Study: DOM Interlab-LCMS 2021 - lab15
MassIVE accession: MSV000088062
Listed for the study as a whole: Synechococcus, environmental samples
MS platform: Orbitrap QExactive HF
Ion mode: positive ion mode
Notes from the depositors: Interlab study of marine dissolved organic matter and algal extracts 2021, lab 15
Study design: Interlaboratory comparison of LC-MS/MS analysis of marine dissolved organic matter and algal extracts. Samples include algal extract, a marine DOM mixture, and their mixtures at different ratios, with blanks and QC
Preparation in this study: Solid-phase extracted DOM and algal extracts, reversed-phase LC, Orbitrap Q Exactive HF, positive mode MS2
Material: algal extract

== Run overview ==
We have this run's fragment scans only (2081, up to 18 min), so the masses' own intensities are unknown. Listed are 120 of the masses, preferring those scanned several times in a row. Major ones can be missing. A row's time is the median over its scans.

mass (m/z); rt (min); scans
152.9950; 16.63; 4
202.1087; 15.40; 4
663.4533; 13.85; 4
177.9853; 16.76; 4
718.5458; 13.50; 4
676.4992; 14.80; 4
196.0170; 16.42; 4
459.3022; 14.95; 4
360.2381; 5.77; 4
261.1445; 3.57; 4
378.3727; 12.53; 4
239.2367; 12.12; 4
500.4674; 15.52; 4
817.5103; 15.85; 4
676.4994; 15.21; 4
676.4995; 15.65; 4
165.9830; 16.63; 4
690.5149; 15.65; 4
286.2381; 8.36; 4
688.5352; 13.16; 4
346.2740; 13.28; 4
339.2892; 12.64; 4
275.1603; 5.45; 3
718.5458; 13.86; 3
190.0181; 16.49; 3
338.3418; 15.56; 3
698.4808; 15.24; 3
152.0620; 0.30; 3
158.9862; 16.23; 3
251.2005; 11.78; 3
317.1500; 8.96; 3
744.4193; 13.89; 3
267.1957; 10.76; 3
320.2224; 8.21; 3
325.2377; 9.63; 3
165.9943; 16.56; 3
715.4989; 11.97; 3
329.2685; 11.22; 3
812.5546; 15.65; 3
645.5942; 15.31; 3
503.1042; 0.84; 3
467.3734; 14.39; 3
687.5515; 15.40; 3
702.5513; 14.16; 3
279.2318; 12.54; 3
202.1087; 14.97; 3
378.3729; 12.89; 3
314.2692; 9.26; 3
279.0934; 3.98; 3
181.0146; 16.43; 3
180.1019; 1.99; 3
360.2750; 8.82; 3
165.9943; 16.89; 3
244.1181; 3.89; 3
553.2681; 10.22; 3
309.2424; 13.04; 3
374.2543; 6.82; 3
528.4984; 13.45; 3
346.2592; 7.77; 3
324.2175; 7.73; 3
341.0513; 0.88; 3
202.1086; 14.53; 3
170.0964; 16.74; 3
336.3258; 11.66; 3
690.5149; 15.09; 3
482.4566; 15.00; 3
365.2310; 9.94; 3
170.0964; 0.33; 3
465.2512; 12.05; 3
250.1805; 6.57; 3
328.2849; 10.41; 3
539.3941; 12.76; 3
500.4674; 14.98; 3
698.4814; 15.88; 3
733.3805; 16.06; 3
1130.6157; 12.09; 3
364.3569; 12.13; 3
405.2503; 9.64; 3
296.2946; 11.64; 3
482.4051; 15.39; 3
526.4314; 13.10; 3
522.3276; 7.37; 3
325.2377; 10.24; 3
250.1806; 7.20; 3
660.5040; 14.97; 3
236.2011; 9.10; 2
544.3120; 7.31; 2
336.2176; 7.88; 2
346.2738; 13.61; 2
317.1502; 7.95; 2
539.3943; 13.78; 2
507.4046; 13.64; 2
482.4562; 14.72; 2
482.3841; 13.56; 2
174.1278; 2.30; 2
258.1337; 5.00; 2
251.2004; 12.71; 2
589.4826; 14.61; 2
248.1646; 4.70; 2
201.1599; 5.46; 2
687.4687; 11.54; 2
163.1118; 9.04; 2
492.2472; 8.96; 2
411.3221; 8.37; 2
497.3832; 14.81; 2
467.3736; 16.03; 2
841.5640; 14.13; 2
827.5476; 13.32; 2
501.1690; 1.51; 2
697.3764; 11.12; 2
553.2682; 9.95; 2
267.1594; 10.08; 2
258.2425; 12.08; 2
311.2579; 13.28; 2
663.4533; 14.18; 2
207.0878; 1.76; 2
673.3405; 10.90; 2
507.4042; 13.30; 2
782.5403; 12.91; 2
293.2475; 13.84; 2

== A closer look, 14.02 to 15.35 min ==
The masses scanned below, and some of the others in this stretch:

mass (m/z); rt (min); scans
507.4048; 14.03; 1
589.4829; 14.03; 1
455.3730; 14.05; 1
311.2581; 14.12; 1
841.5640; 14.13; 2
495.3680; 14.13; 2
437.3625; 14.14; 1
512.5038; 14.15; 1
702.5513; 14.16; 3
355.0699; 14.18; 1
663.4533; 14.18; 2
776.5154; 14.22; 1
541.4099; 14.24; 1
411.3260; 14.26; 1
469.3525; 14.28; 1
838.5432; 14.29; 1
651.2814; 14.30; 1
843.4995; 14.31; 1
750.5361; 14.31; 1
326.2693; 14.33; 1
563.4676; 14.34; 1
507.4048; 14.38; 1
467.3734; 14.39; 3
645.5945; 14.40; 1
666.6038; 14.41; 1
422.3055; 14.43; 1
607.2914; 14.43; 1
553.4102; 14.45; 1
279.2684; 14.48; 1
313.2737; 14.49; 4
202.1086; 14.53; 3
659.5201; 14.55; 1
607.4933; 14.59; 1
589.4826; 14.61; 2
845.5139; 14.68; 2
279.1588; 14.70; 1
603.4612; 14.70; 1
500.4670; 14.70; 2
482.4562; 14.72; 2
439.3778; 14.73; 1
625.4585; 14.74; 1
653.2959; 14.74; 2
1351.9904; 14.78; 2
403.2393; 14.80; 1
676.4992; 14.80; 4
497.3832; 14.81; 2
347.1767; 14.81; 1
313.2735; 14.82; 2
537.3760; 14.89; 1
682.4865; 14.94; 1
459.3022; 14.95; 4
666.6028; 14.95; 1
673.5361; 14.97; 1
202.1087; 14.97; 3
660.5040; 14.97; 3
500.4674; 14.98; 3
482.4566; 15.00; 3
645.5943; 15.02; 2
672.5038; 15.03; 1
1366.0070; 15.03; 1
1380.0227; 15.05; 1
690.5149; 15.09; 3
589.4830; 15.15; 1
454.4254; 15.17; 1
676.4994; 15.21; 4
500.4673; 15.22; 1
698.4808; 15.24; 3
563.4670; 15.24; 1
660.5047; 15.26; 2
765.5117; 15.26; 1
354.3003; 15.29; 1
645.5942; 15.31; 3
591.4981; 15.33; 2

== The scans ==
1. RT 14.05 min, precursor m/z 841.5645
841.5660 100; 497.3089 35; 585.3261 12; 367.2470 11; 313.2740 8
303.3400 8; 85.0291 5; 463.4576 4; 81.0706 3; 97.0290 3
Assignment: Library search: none. No formula scored well. Fragments with one fitting formula: 97.0290 C5H5O2+, 85.0291 C4H5O2+, 81.0706 C6H9+.

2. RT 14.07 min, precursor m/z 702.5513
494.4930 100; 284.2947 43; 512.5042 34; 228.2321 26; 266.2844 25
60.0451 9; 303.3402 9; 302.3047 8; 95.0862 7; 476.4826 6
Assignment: Ion C39H76NO9+, likely [M+H]+ of C39H75NO9; structure open. Class: Sphingolipids.
Annotated peaks: m/z 512.5042 C32H66NO3+; m/z 494.4930 C32H64NO2+; m/z 476.4826 C32H62NO+; m/z 284.2947 C18H38NO+; m/z 266.2844 C18H36N+; m/z 228.2321 C14H30NO+; m/z 95.0862 C7H11+; m/z 60.0451 C2H6NO+

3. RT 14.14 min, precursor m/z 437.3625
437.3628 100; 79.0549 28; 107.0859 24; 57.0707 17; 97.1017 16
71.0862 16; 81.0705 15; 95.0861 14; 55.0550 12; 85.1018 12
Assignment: Ion formula C27H49O4+; adduct and structure open. Class: Glycerolipids.
Annotated peaks: m/z 437.3628 C27H49O4+ (precursor); m/z 107.0859 C8H11+; m/z 97.1017 C7H13+; m/z 95.0861 C7H11+; m/z 85.1018 C6H13+; m/z 81.0705 C6H9+; m/z 79.0549 C6H7+; m/z 71.0862 C5H11+; m/z 57.0707 C4H9+; m/z 55.0550 C4H7+

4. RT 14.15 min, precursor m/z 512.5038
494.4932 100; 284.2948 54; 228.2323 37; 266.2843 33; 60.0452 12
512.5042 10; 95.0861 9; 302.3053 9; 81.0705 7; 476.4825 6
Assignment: Lipid Cer 32:0;O2 (C32H65NO3, [M+H]+), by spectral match. Belongs to ceramide.
Annotated peaks: m/z 512.5042 C32H66NO3+ (precursor); m/z 494.4932 C32H64NO2+; m/z 476.4825 C32H62NO+; m/z 302.3053 C18H40NO2+; m/z 284.2948 C18H38NO+; m/z 266.2843 C18H36N+; m/z 228.2323 C14H30NO+; m/z 95.0861 C7H11+

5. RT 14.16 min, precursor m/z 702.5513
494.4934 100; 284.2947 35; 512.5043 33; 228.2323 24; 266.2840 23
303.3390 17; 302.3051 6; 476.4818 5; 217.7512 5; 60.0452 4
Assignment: Ion C39H76NO9+, likely [M+H]+ of C39H75NO9; structure open. Class: Sphingolipids.
Annotated peaks: m/z 512.5043 C32H66NO3+; m/z 494.4934 C32H64NO2+; m/z 302.3051 C18H40NO2+; m/z 284.2947 C18H38NO+; m/z 266.2840 C18H36N+; m/z 228.2323 C14H30NO+; m/z 60.0452 C2H6NO+

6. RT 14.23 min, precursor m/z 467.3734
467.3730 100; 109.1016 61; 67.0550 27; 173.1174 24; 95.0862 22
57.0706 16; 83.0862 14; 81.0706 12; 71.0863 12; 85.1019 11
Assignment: Ion formula probably C28H51O5+.
Annotated peaks: m/z 467.3730 C28H51O5+ (precursor); m/z 173.1174 C9H17O3+; m/z 109.1016 C8H13+; m/z 95.0862 C7H11+; m/z 85.1019 C6H13+; m/z 83.0862 C6H11+; m/z 81.0706 C6H9+; m/z 71.0863 C5H11+; m/z 67.0550 C5H7+; m/z 57.0706 C4H9+

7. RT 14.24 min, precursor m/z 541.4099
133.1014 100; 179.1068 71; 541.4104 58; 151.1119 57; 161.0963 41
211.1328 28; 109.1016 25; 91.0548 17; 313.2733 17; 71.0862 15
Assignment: Formula C31H56O7 ([M+H]+), rings plus double bonds: 4. No structure assigned.
Annotated peaks: m/z 541.4104 C31H57O7+ (precursor); m/z 211.1328 C12H19O3+; m/z 179.1068 C11H15O2+; m/z 161.0963 C11H13O+; m/z 151.1119 C10H15O+; m/z 133.1014 C10H13+; m/z 109.1016 C8H13+; m/z 91.0548 C7H7+; m/z 71.0862 C5H11+

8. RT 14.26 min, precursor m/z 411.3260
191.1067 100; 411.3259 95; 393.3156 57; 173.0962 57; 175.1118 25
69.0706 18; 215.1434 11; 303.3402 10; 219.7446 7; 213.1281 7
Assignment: Ion formula C28H43O2+; adduct and structure open. Class: Steroids and steroid derivatives.
Annotated peaks: m/z 411.3259 C28H43O2+ (precursor); m/z 393.3156 C28H41O+; m/z 215.1434 C15H19O+; m/z 213.1281 C15H17O+; m/z 191.1067 C12H15O2+; m/z 175.1118 C12H15O+; m/z 173.0962 C12H13O+; m/z 69.0706 C5H9+
Possible structures (probability): C=C(CCC(C)C1CCC2C3=C(CCC21C)C1(C)CCC(O)CC1=CC3=O)C(C)C as [M+H]+ (in silico) (0.10); Ergosterol peroxide, CC(C)C(C)C=CC(C)C1CCC2C1(C)CCC1C23C=CC2(CC(O)CCC12C)OO3 as [M+H-H2O]+ (0.04); not listed (0.86)

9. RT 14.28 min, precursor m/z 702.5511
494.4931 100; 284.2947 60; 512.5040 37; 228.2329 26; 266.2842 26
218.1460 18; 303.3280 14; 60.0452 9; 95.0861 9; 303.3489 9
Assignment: Ion C39H76NO9+, likely [M+H]+ of C39H75NO9; structure open. Class: Sphingolipids.
Annotated peaks: m/z 512.5040 C32H66NO3+; m/z 494.4931 C32H64NO2+; m/z 284.2947 C18H38NO+; m/z 266.2842 C18H36N+; m/z 228.2329 C14H30NO+; m/z 95.0861 C7H11+; m/z 60.0452 C2H6NO+

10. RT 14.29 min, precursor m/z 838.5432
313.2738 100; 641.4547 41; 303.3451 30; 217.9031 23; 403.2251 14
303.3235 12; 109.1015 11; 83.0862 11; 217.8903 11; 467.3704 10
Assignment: Tentatively the lipid PI 33:2 (C42H77O13P, [M+NH4]+).
Annotated peaks: m/z 641.4547 C36H66O7P+; m/z 403.2251 C20H36O6P+; m/z 313.2738 C19H37O3+; m/z 109.1015 C8H13+; m/z 83.0862 C6H11+

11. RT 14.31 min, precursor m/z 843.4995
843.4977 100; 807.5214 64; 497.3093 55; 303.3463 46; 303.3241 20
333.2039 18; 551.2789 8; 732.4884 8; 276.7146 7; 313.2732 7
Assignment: Elutes with scan 10, and together they fit one molecule, C42H77O13P, as [M+NH4]+ there and [M+Na]+ here. That would make the ion C42H77NaO13P+.

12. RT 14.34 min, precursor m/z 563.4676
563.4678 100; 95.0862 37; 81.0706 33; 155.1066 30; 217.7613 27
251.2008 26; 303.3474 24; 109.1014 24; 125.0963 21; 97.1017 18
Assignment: Ion formula probably C35H63O5+.
Annotated peaks: m/z 563.4678 C35H63O5+ (precursor); m/z 251.2008 C16H27O2+; m/z 155.1066 C9H15O2+; m/z 125.0963 C8H13O+; m/z 109.1014 C8H13+; m/z 97.1017 C7H13+; m/z 95.0862 C7H11+; m/z 81.0706 C6H9+

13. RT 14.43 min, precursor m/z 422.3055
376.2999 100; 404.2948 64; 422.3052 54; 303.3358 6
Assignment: Ion formula C28H40NO2+; adduct and structure open. Class: Prenol lipids.
Annotated peaks: m/z 422.3052 C28H40NO2+ (precursor); m/z 404.2948 C28H38NO+; m/z 376.2999 C27H38N+

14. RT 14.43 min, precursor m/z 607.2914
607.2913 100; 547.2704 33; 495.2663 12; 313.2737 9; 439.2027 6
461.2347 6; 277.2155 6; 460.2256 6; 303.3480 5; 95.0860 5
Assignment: Ion formula probably C36H39N4O5+. Class: Tetrapyrroles and derivatives.
Annotated peaks: m/z 607.2913 C36H39N4O5+ (precursor); m/z 547.2704 C34H35N4O3+; m/z 495.2663 C32H35N2O3+; m/z 461.2347 C30H29N4O+; m/z 439.2027 C28H27N2O3+; m/z 277.2155 C16H27N3O+•; m/z 95.0860 C7H11+

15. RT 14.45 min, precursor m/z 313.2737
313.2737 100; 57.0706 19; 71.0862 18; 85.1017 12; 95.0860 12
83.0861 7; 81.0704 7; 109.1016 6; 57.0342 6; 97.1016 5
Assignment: Likely the lipid MG 16:0 (C19H38O4, [M+H-H2O]+).
Annotated peaks: m/z 313.2737 C19H37O3+ (precursor); m/z 109.1016 C8H13+; m/z 97.1016 C7H13+; m/z 95.0860 C7H11+; m/z 85.1017 C6H13+; m/z 83.0861 C6H11+; m/z 81.0704 C6H9+; m/z 71.0862 C5H11+; m/z 57.0706 C4H9+; m/z 57.0342 C3H5O+

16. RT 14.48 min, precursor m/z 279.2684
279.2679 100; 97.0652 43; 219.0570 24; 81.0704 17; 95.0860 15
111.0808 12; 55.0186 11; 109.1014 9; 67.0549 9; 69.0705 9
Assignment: Ion formula C19H35O+; adduct and structure open.
Annotated peaks: m/z 279.2679 C19H35O+ (precursor); m/z 111.0808 C7H11O+; m/z 109.1014 C8H13+; m/z 97.0652 C6H9O+; m/z 95.0860 C7H11+; m/z 81.0704 C6H9+; m/z 69.0705 C5H9+; m/z 67.0549 C5H7+; m/z 55.0186 C3H3O+

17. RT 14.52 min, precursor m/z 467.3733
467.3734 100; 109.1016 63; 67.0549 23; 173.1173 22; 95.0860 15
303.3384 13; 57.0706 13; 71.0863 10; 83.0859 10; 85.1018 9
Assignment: Ion formula probably C28H51O5+.
Annotated peaks: m/z 467.3734 C28H51O5+ (precursor); m/z 173.1173 C9H17O3+; m/z 109.1016 C8H13+; m/z 95.0860 C7H11+; m/z 85.1018 C6H13+; m/z 83.0859 C6H11+; m/z 71.0863 C5H11+; m/z 67.0549 C5H7+; m/z 57.0706 C4H9+

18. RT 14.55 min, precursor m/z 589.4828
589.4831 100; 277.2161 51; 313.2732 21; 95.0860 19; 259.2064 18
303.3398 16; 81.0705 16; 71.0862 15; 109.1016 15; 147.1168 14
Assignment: Ion C37H65O5+, likely [M+H]+ of C37H64O5; structure open. Class: Glycerolipids.
Annotated peaks: m/z 589.4831 C37H65O5+ (precursor); m/z 277.2161 C18H29O2+; m/z 259.2064 C18H27O+; m/z 147.1168 C11H15+; m/z 109.1016 C8H13+; m/z 95.0860 C7H11+; m/z 81.0705 C6H9+; m/z 71.0862 C5H11+

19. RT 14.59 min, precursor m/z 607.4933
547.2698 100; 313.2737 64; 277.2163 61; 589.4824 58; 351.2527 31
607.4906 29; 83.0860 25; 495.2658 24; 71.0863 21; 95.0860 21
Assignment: Ion formula C37H67O6+; adduct and structure open. Class: Glycerolipids.
Annotated peaks: m/z 607.4906 C37H67O6+ (precursor); m/z 589.4824 C37H65O5+; m/z 351.2527 C21H35O4+; m/z 313.2737 C19H37O3+; m/z 277.2163 C18H29O2+; m/z 95.0860 C7H11+; m/z 83.0860 C6H11+; m/z 71.0863 C5H11+

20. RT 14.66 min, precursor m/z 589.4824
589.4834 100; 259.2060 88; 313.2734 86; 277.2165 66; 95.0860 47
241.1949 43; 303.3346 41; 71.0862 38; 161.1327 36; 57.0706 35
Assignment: Ion C37H65O5+, likely [M+H]+ of C37H64O5; structure open. Class: Glycerolipids.
Annotated peaks: m/z 589.4834 C37H65O5+ (precursor); m/z 313.2734 C19H37O3+; m/z 277.2165 C18H29O2+; m/z 259.2060 C18H27O+; m/z 241.1949 C18H25+; m/z 161.1327 C12H17+; m/z 95.0860 C7H11+; m/z 71.0862 C5H11+; m/z 57.0706 C4H9+

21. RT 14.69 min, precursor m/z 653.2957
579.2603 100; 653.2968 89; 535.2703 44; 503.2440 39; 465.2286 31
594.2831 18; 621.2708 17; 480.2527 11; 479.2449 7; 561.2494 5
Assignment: Ion C37H41N4O7+, likely [M+H]+ of C37H40N4O7; structure open. Class: Tetrapyrroles and derivatives.
Annotated peaks: m/z 653.2968 C37H41N4O7+ (precursor); m/z 621.2708 C36H37N4O6+; m/z 594.2831 C35H38N4O5+•; m/z 579.2603 C34H35N4O5+; m/z 561.2494 C34H33N4O4+
Possible structures for C37H40N4O7 [M+H]+ (probability): C=Cc1c(C)c2cc3nc(c4c5nc(cc6[nH]c(cc1[nH]2)c(C)c6CC)C(C)=C5C(=O)OC4(OC)C(=O)OC)C(CCC(=O)OC)C3C (0.30); C=Cc1c2[nH]c(c1C)C=C1N=C(C(=C(O)C(=O)OC)C3=NC(=CC4=NC(=C2)C(C)=C4CC)C(C)=C3C(=O)OC)C(CCC(=O)OC)C1C (0.24); CCC1=C(C=O)c2cc3[nH]c(cc4nc(c5c6[nH]c(cc1n2)c(C)c6C(=O)C5(OC)C(=O)OC)C(CCC(=O)OC)C4C)c(C)c3CC (in silico) (0.03); not listed (0.43)

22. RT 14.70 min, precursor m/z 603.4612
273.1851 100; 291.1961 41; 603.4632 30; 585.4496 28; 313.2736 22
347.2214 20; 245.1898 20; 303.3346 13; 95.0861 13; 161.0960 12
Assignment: Ion formula probably C37H63O6+.
Annotated peaks: m/z 603.4632 C37H63O6+ (precursor); m/z 347.2214 C21H31O4+; m/z 313.2736 C19H37O3+; m/z 291.1961 C18H27O3+; m/z 273.1851 C18H25O2+; m/z 245.1898 C17H25O+; m/z 161.0960 C11H13O+; m/z 95.0861 C7H11+

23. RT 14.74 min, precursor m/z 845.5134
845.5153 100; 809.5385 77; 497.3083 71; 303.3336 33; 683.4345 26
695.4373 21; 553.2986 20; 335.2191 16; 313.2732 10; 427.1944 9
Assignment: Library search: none. No formula scored well. Losses from the precursor: HCl to 809.5385.

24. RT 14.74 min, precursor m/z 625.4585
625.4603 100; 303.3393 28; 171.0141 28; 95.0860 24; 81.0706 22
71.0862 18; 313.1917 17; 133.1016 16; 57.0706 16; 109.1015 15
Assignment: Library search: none. No formula scored well. Fragments with one fitting formula: 133.1016 C10H13+, 109.1015 C8H13+, 95.0860 C7H11+, 81.0706 C6H9+, 71.0862 C5H11+.

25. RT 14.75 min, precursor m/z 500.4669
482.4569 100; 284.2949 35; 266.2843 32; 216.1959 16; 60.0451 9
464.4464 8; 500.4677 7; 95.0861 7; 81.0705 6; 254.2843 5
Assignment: Ion formula C30H62NO4+; adduct and structure open. Class: Sphingolipids.
Annotated peaks: m/z 500.4677 C30H62NO4+ (precursor); m/z 482.4569 C30H60NO3+; m/z 464.4464 C30H58NO2+; m/z 284.2949 C18H38NO+; m/z 266.2843 C18H36N+; m/z 254.2843 C17H36N+; m/z 216.1959 C12H26NO2+; m/z 95.0861 C7H11+; m/z 81.0705 C6H9+; m/z 60.0451 C2H6NO+

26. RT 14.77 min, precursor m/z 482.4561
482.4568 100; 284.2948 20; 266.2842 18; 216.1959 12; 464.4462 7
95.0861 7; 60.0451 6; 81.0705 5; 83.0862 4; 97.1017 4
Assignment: Ion formula C30H60NO3+; adduct and structure open. Class: Sphingolipids.
Annotated peaks: m/z 482.4568 C30H60NO3+ (precursor); m/z 464.4462 C30H58NO2+; m/z 284.2948 C18H38NO+; m/z 266.2842 C18H36N+; m/z 216.1959 C12H26NO2+; m/z 97.1017 C7H13+; m/z 95.0861 C7H11+; m/z 83.0862 C6H11+; m/z 81.0705 C6H9+; m/z 60.0451 C2H6NO+

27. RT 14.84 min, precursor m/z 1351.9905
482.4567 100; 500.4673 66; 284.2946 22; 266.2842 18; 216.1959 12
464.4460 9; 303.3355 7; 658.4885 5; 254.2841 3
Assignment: Ion C72H139N2O20+, likely [2M+H]+ of C36H69NO10; structure open. This ion alone may not settle the call.
Annotated peaks: m/z 500.4673 C30H62NO4+; m/z 482.4567 C30H60NO3+; m/z 464.4460 C30H58NO2+; m/z 284.2946 C18H38NO+; m/z 266.2842 C18H36N+; m/z 216.1959 C12H26NO2+

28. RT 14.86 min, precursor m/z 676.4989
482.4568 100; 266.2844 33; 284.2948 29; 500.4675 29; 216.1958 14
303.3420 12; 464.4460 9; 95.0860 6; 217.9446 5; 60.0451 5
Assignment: Comes out with scan 27, and together they fit one molecule, C36H69NO10, as [2M+H]+ there and [M+H]+ here. That would make the ion C36H70NO10+.
Annotated peaks: m/z 500.4675 C30H62NO4+; m/z 482.4568 C30H60NO3+; m/z 464.4460 C30H58NO2+; m/z 284.2948 C18H38NO+; m/z 266.2844 C18H36N+; m/z 216.1958 C12H26NO2+; m/z 95.0860 C7H11+; m/z 60.0451 C2H6NO+
Possible structures for C36H69NO10 [M+H]+ (probability): CCCCCCCCCCCCCCCC(O)C(COC1OC(C(=O)O)C(O)C(O)C1O)NC(=O)C(O)CCCCCCCCCC (in silico) (0.19); not listed (0.81)

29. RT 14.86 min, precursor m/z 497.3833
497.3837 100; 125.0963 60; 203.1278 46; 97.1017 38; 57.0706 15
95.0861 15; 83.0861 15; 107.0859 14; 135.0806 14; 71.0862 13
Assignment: Ion formula probably C29H53O6+.
Annotated peaks: m/z 497.3837 C29H53O6+ (precursor); m/z 203.1278 C10H19O4+; m/z 135.0806 C9H11O+; m/z 125.0963 C8H13O+; m/z 107.0859 C8H11+; m/z 97.1017 C7H13+; m/z 95.0861 C7H11+; m/z 83.0861 C6H11+; m/z 71.0862 C5H11+; m/z 57.0706 C4H9+

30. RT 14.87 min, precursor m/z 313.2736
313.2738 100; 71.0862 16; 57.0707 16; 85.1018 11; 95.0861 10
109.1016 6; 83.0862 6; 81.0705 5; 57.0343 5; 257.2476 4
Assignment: Likely the lipid MG 16:0 (C19H38O4, [M+H-H2O]+).
Annotated peaks: m/z 313.2738 C19H37O3+ (precursor); m/z 257.2476 C16H33O2+; m/z 109.1016 C8H13+; m/z 95.0861 C7H11+; m/z 85.1018 C6H13+; m/z 83.0862 C6H11+; m/z 81.0705 C6H9+; m/z 71.0862 C5H11+; m/z 57.0707 C4H9+; m/z 57.0343 C3H5O+

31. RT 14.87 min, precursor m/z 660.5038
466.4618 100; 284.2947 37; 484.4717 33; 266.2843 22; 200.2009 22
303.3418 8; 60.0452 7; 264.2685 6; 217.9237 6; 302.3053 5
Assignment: Ion C36H70NO9+, likely [M+H]+ of C36H69NO9; structure open. Class: Sphingolipids.
Annotated peaks: m/z 466.4618 C30H60NO2+; m/z 302.3053 C18H40NO2+; m/z 284.2947 C18H38NO+; m/z 266.2843 C18H36N+; m/z 264.2685 C18H34N+; m/z 200.2009 C12H26NO+; m/z 60.0452 C2H6NO+
Possible structures for C36H69NO9 [M+H]+ (probability): CCCCCCCCCCCCCCCC(O)C(COC1OC(C(=O)O)C(O)C(O)C1O)NC(=O)CCCCCCCCCCC (in silico) (0.20); not listed (0.80)

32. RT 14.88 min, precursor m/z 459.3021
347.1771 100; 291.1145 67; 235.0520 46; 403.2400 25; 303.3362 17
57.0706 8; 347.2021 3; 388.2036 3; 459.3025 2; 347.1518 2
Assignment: Ion formula probably C28H44O3P+. Class: Benzene and substituted derivatives.
Annotated peaks: m/z 459.3025 C28H44O3P+ (precursor); m/z 403.2400 C24H36O3P+; m/z 347.1771 C20H28O3P+; m/z 291.1145 C16H20O3P+; m/z 235.0520 C12H12O3P+; m/z 57.0706 C4H9+
Possible structures for C28H43O3P [M+H]+ (probability): bis(2,4-ditert-butylphenyl) hydrogen phosphite, CC(C)(C)c1ccc(OP(O)Oc2ccc(C(C)(C)C)cc2C(C)(C)C)c(C(C)(C)C)c1 (0.45); not listed (0.55)

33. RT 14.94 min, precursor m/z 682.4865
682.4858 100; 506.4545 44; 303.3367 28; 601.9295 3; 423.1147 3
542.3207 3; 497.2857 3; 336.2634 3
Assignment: Comes out with scan 31, and together they fit one molecule, C36H69NO9, as [M+H]+ there and [M+Na]+ here. The ion is then C36H69NNaO9+.
Annotated peaks: m/z 682.4858 C36H69NNaO9+ (precursor); m/z 506.4545 C30H61NNaO3+

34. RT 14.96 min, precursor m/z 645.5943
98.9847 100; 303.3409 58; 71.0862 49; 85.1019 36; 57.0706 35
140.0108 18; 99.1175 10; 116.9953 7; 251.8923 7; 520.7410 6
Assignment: Ion formula probably C39H82O4P+. Class: Organic phosphoric acids and derivatives.
Annotated peaks: m/z 99.1175 C7H15+; m/z 98.9847 H4O4P+; m/z 85.1019 C6H13+; m/z 71.0862 C5H11+; m/z 57.0706 C4H9+
Possible structures for C39H81O4P [M+H]+ (probability): tris(11-methyldodecyl) phosphate, CC(C)CCCCCCCCCCOP(=O)(OCCCCCCCCCCC(C)C)OCCCCCCCCCCC(C)C (0.09); tritridecyl phosphate, CCCCCCCCCCCCCOP(=O)(OCCCCCCCCCCCCC)OCCCCCCCCCCCCC (0.06); not listed (0.85)

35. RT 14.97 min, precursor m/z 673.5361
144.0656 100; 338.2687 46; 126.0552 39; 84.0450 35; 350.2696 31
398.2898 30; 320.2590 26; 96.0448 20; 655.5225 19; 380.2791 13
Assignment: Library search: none. Candidate ion formulas, none certain: C37H73N2O8+, score 0.64. Top candidate: [M+H]+ of C37H72N2O8. If C37H73N2O8+: assigned ions: 398.2898 C22H40NO5+, 350.2696 C21H36NO3+, 338.2687 C20H36NO3+, 320.2590 C20H34NO2+, 144.0656 C6H10NO3+, 126.0552 C6H8NO2+, 96.0448 C5H6NO+, 84.0450 C4H6NO+.

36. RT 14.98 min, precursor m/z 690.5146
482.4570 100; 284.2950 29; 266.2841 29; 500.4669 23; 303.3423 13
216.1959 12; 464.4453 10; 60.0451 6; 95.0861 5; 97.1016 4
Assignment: Likely the lipid HexCer 31:1;O4 (C37H71NO10, [M+H]+).
Annotated peaks: m/z 500.4669 C30H62NO4+; m/z 482.4570 C30H60NO3+; m/z 284.2950 C18H38NO+; m/z 266.2841 C18H36N+; m/z 216.1959 C12H26NO2+; m/z 97.1016 C7H13+; m/z 95.0861 C7H11+; m/z 60.0451 C2H6NO+

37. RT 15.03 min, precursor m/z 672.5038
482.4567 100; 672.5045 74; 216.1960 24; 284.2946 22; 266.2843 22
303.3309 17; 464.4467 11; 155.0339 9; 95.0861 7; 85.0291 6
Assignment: Elutes with scan 36, and the two masses fit one molecule, C37H71NO10, as [M+H]+ there and [M+H-H2O]+ here. So this ion is probably C37H70NO9+.
Annotated peaks: m/z 672.5045 C37H70NO9+ (precursor); m/z 482.4567 C30H60NO3+; m/z 464.4467 C30H58NO2+; m/z 284.2946 C18H38NO+; m/z 266.2843 C18H36N+; m/z 216.1960 C12H26NO2+; m/z 155.0339 C7H7O4+; m/z 95.0861 C7H11+; m/z 85.0291 C4H5O2+

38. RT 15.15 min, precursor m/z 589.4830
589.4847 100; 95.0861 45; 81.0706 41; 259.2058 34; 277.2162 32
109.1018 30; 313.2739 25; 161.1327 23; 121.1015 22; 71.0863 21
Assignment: Best formula C37H64O5 as [M+H]+; not identified further.
Annotated peaks: m/z 589.4847 C37H65O5+ (precursor); m/z 313.2739 C19H37O3+; m/z 277.2162 C18H29O2+; m/z 259.2058 C18H27O+; m/z 161.1327 C12H17+; m/z 121.1015 C9H13+; m/z 109.1018 C8H13+; m/z 95.0861 C7H11+; m/z 81.0706 C6H9+; m/z 71.0863 C5H11+

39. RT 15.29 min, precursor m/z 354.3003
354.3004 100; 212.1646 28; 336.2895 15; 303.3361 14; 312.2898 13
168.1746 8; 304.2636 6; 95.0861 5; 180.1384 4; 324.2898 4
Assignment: Ion formula C21H40NO3+; adduct and structure open.
Annotated peaks: m/z 354.3004 C21H40NO3+ (precursor); m/z 336.2895 C21H38NO2+; m/z 324.2898 C20H38NO2+; m/z 312.2898 C19H38NO2+; m/z 304.2636 C20H34NO+; m/z 212.1646 C12H22NO2+; m/z 180.1384 C11H18NO+; m/z 168.1746 C11H22N+; m/z 95.0861 C7H11+

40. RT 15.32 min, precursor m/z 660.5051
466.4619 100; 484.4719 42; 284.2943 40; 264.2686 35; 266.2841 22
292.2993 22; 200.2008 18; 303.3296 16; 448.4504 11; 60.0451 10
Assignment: Ion C36H70NO9+, likely [M+H]+ of C36H69NO9; structure open. Class: Sphingolipids.
Annotated peaks: m/z 484.4719 C30H62NO3+; m/z 466.4619 C30H60NO2+; m/z 266.2841 C18H36N+; m/z 264.2686 C18H34N+; m/z 200.2008 C12H26NO+; m/z 60.0451 C2H6NO+
Possible structures for C36H69NO9 [M+H]+ (probability): CCCCCCCCCCCCCCCC(O)C(COC1OC(C(=O)O)C(O)C(O)C1O)NC(=O)CCCCCCCCCCC (in silico) (0.20); not listed (0.80)

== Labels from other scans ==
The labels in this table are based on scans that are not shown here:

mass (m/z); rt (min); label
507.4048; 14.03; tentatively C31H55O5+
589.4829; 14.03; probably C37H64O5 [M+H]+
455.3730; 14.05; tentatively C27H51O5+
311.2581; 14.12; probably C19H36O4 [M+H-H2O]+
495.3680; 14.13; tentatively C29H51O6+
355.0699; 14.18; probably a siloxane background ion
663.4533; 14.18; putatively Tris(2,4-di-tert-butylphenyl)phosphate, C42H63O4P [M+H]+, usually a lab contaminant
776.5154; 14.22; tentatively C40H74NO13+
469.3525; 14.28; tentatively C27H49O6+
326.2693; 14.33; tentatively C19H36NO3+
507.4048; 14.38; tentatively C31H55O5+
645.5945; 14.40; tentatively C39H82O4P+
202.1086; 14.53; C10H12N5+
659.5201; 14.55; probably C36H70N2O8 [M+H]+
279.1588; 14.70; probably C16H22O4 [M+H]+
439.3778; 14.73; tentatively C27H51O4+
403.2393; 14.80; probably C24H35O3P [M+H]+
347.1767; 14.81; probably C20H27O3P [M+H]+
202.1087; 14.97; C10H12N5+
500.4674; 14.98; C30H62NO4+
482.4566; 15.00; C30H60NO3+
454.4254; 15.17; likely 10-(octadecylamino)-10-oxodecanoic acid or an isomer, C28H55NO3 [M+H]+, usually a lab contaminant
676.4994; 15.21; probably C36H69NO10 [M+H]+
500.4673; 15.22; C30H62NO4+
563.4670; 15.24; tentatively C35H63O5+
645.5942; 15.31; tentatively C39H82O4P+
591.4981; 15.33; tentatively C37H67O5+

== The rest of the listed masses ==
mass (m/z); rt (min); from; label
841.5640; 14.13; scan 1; unknown
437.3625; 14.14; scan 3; C27H49O4+
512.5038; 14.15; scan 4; putatively Cer 32:0;O2, C32H65NO3 [M+H]+
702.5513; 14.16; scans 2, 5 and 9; probably C39H75NO9 [M+H]+
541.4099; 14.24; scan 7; probably C31H56O7 [M+H]+
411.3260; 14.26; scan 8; C28H43O2+
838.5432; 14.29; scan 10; tentatively PI 33:2, C42H77O13P [M+NH4]+
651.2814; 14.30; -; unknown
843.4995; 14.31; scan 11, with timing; probably [M+Na]+ of the molecule that gives 838.5432 (tentatively PI 33:2)
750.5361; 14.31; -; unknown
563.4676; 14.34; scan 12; tentatively C35H63O5+
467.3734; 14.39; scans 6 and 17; tentatively C28H51O5+
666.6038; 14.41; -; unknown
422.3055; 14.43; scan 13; C28H40NO2+
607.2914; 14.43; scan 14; tentatively C36H39N4O5+
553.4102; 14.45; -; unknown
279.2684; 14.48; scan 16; C19H35O+
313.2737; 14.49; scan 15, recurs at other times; likely MG 16:0, C19H38O4 [M+H-H2O]+ (perhaps background, or a peak's tail)
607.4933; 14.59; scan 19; C37H67O6+
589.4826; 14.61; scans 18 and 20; probably C37H64O5 [M+H]+
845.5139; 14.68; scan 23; unknown
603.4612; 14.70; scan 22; tentatively C37H63O6+
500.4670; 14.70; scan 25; C30H62NO4+
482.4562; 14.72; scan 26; C30H60NO3+
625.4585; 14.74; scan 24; unknown
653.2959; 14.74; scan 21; probably C37H40N4O7 [M+H]+
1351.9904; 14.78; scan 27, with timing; probably [2M+H]+ of the molecule that gives 676.4992 (C36H69NO10)
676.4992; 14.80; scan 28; probably C36H69NO10 [M+H]+
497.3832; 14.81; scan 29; tentatively C29H53O6+
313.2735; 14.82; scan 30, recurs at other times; likely MG 16:0, C19H38O4 [M+H-H2O]+ (perhaps background, or a peak's tail)
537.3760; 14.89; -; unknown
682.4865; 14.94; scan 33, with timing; probably [M+Na]+ of the molecule that gives 660.5040 (C36H69NO9)
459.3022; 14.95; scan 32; tentatively C28H44O3P+
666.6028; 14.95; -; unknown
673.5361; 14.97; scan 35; unknown
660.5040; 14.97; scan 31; probably C36H69NO9 [M+H]+
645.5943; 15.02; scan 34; tentatively C39H82O4P+
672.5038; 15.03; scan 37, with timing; probably [M+H-H2O]+ of the molecule that gives 690.5149 (likely HexCer 31:1;O4)
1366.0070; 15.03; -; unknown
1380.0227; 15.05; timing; probably [2M+H]+ of the molecule that gives 690.5149 (likely HexCer 31:1;O4)
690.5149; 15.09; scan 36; likely HexCer 31:1;O4, C37H71NO10 [M+H]+
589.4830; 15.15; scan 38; probably C37H64O5 [M+H]+
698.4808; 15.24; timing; probably [M+Na]+ of the molecule that gives 676.4994 (C36H69NO10)
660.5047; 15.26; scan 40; probably C36H69NO9 [M+H]+
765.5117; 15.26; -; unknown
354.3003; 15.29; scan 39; C21H40NO3+

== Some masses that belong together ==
- At 14.29 min, 2 masses probably come from one molecule, tentatively PI 33:2 (C42H77O13P): 838.5432 [M+NH4]+ and 843.4995 [M+Na]+.
- At 14.80 min, 2 masses probably come from one molecule, C36H69NO10: 676.4992 [M+H]+ and 1351.9904 [2M+H]+.
- At 14.97 min, 2 masses probably come from one molecule, C36H69NO9: 660.5040 [M+H]+ and 682.4865 [M+Na]+.
- At 15.09 min, 3 masses probably come from one molecule, likely HexCer 31:1;O4 (C37H71NO10): 690.5149 [M+H]+, 672.5038 [M+H-H2O]+ and 1380.0227 [2M+H]+.
- At 15.21 min, 2 masses probably come from one molecule, C36H69NO10: 676.4994 [M+H]+ and 698.4808 [M+Na]+.